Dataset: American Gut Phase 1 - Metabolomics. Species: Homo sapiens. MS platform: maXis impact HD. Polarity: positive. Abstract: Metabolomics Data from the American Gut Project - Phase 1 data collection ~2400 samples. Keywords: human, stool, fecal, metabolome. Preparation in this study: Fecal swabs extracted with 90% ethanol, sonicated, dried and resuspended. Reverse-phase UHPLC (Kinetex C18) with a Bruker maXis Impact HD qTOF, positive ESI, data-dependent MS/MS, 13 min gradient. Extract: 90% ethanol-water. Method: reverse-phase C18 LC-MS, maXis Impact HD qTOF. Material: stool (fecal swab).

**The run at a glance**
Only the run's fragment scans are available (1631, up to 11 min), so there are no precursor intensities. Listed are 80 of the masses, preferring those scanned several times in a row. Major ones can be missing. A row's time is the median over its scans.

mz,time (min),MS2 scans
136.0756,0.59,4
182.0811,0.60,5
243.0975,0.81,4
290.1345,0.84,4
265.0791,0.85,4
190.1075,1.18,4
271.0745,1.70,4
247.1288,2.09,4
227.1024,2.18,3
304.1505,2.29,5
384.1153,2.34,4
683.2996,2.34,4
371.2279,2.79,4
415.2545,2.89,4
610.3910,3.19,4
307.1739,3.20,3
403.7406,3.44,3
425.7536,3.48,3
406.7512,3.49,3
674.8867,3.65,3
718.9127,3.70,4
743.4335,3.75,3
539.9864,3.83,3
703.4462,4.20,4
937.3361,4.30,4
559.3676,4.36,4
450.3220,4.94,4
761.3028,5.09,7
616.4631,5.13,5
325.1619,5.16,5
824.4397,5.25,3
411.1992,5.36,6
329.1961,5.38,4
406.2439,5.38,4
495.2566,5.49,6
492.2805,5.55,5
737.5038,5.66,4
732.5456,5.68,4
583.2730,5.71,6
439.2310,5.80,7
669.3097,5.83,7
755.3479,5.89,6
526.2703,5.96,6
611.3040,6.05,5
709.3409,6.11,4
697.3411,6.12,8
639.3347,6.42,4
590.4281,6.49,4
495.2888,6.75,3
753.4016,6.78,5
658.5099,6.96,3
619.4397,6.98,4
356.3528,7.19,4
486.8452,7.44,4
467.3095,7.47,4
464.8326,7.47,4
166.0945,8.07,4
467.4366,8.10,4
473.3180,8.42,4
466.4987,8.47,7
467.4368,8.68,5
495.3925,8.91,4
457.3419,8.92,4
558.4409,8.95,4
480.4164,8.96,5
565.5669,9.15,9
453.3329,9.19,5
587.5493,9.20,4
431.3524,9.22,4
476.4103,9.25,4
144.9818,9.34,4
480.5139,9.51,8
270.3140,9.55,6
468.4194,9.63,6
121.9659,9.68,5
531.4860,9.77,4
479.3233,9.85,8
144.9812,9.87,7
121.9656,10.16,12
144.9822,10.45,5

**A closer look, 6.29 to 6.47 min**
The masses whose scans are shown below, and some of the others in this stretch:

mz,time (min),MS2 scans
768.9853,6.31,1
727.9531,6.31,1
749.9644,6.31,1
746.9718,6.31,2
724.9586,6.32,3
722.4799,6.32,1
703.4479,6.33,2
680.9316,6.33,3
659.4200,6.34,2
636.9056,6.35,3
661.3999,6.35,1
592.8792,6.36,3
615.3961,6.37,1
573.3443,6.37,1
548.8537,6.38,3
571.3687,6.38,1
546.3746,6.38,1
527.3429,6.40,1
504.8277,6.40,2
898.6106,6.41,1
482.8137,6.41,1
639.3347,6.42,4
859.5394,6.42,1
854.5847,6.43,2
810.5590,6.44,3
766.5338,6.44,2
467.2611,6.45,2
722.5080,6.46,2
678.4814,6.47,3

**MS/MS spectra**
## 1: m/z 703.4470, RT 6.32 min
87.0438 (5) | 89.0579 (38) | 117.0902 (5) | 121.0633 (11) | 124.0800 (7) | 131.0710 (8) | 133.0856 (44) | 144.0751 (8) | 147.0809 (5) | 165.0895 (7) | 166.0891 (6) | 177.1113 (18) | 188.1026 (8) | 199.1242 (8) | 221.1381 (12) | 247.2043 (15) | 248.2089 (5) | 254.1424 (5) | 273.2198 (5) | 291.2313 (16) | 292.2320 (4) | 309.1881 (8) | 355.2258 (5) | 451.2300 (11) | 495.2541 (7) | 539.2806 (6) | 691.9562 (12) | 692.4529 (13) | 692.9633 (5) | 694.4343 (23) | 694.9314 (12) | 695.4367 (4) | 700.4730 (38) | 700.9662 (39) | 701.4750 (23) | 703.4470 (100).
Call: Low-mass fragments fit 131.0710 C6H11O3+, 87.0438 C4H7O2+.

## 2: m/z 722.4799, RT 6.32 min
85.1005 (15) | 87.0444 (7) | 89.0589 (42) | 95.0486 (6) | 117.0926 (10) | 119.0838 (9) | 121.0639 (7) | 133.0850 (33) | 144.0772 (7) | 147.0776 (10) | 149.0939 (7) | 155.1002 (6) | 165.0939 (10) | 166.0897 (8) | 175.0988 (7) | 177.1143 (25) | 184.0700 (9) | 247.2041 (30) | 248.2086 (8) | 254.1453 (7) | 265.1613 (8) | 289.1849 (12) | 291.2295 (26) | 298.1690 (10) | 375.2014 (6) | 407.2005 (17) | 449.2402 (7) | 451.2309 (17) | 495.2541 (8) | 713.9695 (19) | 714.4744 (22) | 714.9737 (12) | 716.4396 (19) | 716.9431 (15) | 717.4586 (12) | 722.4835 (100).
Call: Low-mass fragments fit 89.0589 C4H9O2+, 87.0444 C4H7O2+, 85.1005 C6H13+.

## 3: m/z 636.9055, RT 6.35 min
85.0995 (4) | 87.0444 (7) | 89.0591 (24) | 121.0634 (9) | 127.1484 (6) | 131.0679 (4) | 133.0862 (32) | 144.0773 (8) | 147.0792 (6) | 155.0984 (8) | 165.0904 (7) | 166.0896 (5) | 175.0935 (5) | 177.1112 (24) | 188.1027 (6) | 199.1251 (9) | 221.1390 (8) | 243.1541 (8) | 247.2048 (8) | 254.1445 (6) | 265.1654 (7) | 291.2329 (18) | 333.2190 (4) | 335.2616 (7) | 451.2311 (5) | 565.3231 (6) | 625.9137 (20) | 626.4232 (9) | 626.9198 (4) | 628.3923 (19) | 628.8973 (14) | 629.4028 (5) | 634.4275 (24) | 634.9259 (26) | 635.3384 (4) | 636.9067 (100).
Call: Low-mass fragments fit 133.0862 C6H13O3+, 127.1484 C9H19+, 89.0591 C4H9O2+, 87.0444 C4H7O2+.

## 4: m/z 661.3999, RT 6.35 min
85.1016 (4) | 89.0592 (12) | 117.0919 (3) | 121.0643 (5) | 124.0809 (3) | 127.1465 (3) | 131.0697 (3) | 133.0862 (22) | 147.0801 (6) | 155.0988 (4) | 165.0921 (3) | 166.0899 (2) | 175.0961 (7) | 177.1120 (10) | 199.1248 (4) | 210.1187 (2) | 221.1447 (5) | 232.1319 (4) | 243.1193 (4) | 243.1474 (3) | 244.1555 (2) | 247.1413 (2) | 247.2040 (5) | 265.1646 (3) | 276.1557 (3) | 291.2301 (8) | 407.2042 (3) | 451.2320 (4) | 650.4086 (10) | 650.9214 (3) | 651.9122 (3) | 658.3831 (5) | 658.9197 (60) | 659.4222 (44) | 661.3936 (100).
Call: Low-mass fragments fit 133.0862 C6H13O3+, 89.0592 C4H9O2+, 85.1016 C6H13+.

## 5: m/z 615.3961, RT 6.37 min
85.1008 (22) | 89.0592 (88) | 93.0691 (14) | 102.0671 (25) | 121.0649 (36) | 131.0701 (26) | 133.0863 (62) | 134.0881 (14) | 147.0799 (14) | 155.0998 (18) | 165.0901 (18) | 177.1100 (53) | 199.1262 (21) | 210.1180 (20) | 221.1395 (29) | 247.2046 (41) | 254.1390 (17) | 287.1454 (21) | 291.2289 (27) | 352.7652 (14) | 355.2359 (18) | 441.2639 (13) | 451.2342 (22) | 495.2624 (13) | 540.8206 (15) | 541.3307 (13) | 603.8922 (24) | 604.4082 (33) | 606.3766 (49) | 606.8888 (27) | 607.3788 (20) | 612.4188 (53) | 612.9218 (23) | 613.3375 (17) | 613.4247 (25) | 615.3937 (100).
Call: Ion formula probably C29H59O13+. A better scan would help confirm this.

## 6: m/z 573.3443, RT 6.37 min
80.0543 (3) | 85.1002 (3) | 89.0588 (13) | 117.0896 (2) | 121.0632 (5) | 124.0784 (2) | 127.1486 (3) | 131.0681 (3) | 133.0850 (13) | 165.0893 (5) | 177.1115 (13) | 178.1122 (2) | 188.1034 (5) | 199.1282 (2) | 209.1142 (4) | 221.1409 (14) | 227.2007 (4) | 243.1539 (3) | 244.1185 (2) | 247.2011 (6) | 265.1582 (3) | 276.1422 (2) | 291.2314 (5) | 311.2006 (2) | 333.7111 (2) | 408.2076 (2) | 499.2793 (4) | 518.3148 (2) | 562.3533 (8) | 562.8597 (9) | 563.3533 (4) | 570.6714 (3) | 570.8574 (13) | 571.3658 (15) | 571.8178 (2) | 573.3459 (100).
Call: Low-mass fragments fit 127.1486 C9H19+, 89.0588 C4H9O2+, 85.1002 C6H13+.

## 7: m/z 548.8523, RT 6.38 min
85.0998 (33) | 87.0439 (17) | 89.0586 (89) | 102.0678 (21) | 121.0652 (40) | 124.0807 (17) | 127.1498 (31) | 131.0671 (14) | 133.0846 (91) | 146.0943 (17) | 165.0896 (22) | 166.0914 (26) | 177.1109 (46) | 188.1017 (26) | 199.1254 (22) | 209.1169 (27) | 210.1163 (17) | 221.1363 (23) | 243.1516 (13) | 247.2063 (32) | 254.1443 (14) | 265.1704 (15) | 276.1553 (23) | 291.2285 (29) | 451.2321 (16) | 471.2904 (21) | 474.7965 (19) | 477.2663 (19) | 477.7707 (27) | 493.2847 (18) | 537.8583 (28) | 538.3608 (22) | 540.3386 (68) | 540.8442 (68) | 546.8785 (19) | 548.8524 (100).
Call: Low-mass fragments fit 121.0652 C8H9O+, 89.0586 C4H9O2+, 87.0439 C4H7O2+.

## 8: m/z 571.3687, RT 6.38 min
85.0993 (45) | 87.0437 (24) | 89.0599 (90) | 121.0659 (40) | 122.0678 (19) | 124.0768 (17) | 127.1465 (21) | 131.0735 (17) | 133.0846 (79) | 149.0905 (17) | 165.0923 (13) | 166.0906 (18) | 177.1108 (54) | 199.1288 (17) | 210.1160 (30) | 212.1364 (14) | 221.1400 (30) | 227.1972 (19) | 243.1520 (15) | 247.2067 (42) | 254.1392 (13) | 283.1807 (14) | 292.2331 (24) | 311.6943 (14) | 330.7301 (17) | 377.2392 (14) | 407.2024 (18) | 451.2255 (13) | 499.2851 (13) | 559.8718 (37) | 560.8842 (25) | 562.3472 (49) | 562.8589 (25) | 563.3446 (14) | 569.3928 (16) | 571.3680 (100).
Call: Composition C27H55O12+; not identified further. A better scan would help confirm this.

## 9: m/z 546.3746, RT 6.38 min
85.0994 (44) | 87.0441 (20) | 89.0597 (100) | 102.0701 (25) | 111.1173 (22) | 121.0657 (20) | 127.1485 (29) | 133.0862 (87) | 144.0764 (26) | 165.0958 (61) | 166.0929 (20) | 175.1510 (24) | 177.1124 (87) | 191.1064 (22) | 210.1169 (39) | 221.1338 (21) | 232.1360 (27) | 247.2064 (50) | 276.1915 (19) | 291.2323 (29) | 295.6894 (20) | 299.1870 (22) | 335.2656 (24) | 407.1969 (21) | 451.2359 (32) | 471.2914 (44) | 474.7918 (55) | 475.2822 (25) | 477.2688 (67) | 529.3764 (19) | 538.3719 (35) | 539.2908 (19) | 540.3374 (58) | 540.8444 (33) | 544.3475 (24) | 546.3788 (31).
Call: Low-mass fragments fit 133.0862 C6H13O3+, 127.1485 C9H19+, 111.1173 C8H15+, 89.0597 C4H9O2+, 87.0441 C4H7O2+.

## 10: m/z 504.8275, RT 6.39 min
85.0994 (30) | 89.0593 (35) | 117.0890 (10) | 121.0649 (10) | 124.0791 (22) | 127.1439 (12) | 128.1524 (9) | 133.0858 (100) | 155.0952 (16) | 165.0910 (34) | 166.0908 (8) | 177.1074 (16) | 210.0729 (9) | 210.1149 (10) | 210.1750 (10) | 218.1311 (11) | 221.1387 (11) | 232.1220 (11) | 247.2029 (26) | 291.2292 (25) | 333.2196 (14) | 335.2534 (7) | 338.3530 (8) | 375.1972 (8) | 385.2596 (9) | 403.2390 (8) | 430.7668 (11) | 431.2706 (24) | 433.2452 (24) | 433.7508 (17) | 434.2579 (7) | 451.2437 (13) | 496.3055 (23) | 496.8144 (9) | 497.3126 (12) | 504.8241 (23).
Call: Low-mass fragments fit 133.0858 C6H13O3+, 121.0649 C8H9O+, 89.0593 C4H9O2+.

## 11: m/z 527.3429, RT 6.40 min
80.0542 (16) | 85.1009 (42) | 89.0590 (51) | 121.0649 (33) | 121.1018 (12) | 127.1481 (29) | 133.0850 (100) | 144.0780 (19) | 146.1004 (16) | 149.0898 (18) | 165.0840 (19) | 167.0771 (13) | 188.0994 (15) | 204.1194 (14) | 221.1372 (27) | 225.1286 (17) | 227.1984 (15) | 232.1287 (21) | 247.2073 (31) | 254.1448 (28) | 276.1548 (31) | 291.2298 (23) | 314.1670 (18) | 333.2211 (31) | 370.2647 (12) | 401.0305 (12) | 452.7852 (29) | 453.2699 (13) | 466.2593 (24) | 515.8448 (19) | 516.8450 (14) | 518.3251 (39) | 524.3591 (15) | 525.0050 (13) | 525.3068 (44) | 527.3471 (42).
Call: Ion formula probably C25H51O11+.

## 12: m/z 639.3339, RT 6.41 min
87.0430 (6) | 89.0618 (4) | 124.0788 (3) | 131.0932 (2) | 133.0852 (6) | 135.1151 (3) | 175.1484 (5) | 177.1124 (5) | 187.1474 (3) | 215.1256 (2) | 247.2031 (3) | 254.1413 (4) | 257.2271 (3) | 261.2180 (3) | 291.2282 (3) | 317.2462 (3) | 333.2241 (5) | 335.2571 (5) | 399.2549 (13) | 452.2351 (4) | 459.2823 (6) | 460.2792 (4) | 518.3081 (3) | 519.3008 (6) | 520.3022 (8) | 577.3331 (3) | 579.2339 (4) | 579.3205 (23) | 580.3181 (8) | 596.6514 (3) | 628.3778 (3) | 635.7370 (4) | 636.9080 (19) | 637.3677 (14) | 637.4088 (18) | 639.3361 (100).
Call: Ion formula probably C31H52NaO12+. A better scan would help confirm this.

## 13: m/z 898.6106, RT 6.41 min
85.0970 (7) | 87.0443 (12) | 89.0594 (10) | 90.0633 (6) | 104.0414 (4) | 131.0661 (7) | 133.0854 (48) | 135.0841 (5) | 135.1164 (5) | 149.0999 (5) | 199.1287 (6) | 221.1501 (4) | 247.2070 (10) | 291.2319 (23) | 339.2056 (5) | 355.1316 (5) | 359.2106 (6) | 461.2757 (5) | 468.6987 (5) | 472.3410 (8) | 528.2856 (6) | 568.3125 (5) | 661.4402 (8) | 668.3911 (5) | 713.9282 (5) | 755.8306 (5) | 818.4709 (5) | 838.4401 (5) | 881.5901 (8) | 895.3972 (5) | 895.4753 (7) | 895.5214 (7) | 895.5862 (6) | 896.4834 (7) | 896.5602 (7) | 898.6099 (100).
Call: Ion C45H88NO16+, likely [M+NH4]+ of C45H84O16; structure open. (p = 0.75).
Annotated peaks: 898.6099 C45H88NO16+ (precursor); 661.4402 C34H63NO11+•; 472.3410 C29H46NO4+; 359.2106 C21H29NO4+•; 355.1316 C24H19O3+; 291.2319 C19H31O2+; 135.1164 C10H15+; 133.0854 C6H13O3+; 89.0594 C4H9O2+; 87.0443 C4H7O2+
Possible structures for C45H84O16 [M+NH4]+ (probability): CCCCCCCCCc1ccc(OCCOCCOCCOCCOCCOCCOCCOCCOCCOCCOCCOCCOCCOCCOCCO)cc1 (44%); CCCCCCCCCc1ccccc1OCCOCCOCCOCCOCCOCCOCCOCCOCCOCCOCCOCCOCCOCCOCCO (4%); not listed (52%)

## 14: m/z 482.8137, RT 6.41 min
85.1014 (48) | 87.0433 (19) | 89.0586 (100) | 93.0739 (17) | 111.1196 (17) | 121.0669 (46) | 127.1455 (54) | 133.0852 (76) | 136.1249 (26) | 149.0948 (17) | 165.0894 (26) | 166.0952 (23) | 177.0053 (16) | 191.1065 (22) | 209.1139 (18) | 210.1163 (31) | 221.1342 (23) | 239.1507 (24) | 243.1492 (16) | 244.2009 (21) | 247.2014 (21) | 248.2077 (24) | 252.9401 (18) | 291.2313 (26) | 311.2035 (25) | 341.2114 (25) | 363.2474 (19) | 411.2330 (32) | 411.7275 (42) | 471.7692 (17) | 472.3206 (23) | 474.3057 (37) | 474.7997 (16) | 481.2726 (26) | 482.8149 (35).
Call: Low-mass fragments fit 89.0586 C4H9O2+, 87.0433 C4H7O2+, 85.1014 C6H13+.

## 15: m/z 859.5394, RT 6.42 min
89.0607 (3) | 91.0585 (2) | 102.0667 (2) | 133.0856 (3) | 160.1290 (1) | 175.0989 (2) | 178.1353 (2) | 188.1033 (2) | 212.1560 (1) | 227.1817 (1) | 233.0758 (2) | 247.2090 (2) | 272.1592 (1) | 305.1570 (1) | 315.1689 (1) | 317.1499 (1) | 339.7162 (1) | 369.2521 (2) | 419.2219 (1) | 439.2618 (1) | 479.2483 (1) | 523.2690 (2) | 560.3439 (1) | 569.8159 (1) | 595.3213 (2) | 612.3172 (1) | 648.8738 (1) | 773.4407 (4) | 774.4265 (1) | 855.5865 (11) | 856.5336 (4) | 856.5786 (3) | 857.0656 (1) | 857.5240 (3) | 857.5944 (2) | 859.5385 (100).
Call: Ion formula probably C43H80NaO15+. A better scan would help confirm this.

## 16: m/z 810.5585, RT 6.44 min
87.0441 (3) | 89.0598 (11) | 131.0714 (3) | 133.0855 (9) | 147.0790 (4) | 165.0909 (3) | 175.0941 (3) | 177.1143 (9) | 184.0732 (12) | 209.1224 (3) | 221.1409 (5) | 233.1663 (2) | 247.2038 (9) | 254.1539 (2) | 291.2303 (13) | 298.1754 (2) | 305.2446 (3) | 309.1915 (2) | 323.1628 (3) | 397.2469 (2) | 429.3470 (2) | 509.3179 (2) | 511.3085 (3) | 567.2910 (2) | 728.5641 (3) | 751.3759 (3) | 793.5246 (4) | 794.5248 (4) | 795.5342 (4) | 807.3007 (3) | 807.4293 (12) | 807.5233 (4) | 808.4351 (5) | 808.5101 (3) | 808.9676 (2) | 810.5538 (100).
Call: Low-mass fragments fit 89.0598 C4H9O2+, 87.0441 C4H7O2+.

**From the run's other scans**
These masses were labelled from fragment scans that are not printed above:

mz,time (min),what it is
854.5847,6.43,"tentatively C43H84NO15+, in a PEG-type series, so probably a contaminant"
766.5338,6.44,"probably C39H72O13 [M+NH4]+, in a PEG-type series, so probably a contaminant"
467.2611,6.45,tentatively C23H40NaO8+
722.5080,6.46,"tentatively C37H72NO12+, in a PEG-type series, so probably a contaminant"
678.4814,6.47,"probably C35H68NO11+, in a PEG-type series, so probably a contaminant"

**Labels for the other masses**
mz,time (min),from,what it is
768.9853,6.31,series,"likely a PEG-type polymer or detergent, in a series 44.026 Da apart in neutral mass"
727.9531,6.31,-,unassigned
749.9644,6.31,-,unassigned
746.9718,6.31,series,"likely a PEG-type polymer or detergent, in a series 44.026 Da apart in neutral mass"
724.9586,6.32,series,"likely a PEG-type polymer or detergent, in a series 44.026 Da apart in neutral mass"
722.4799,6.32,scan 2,unassigned
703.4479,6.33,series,"likely a PEG-type polymer or detergent, in a series 44.026 Da apart in neutral mass"
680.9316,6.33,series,"likely a PEG-type polymer or detergent, in a series 44.026 Da apart in neutral mass"
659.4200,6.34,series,"likely a PEG-type polymer or detergent, in a series 44.026 Da apart in neutral mass"
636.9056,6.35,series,"likely a PEG-type polymer or detergent, in a series 44.026 Da apart in neutral mass"
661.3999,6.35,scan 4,unassigned
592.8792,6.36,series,"likely a PEG-type polymer or detergent, in a series 44.026 Da apart in neutral mass"
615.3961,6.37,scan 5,"tentatively C29H59O13+, in a PEG-type series, so probably a contaminant"
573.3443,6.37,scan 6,unassigned
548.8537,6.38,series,"likely a PEG-type polymer or detergent, in a series 44.026 Da apart in neutral mass"
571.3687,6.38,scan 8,"probably C27H55O12+, in a PEG-type series, so probably a contaminant"
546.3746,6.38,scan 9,unassigned
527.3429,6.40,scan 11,"tentatively C25H51O11+, in a PEG-type series, so probably a contaminant"
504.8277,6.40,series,"likely a PEG-type polymer or detergent, in a series 44.026 Da apart in neutral mass"
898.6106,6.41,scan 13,"probably C45H84O16 [M+NH4]+, in a PEG-type series, so probably a contaminant"
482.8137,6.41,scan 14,unassigned
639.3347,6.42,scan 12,tentatively C31H52NaO12+
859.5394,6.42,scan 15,tentatively C43H80NaO15+
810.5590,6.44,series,"likely a PEG-type polymer or detergent, in a series 44.026 Da apart in neutral mass"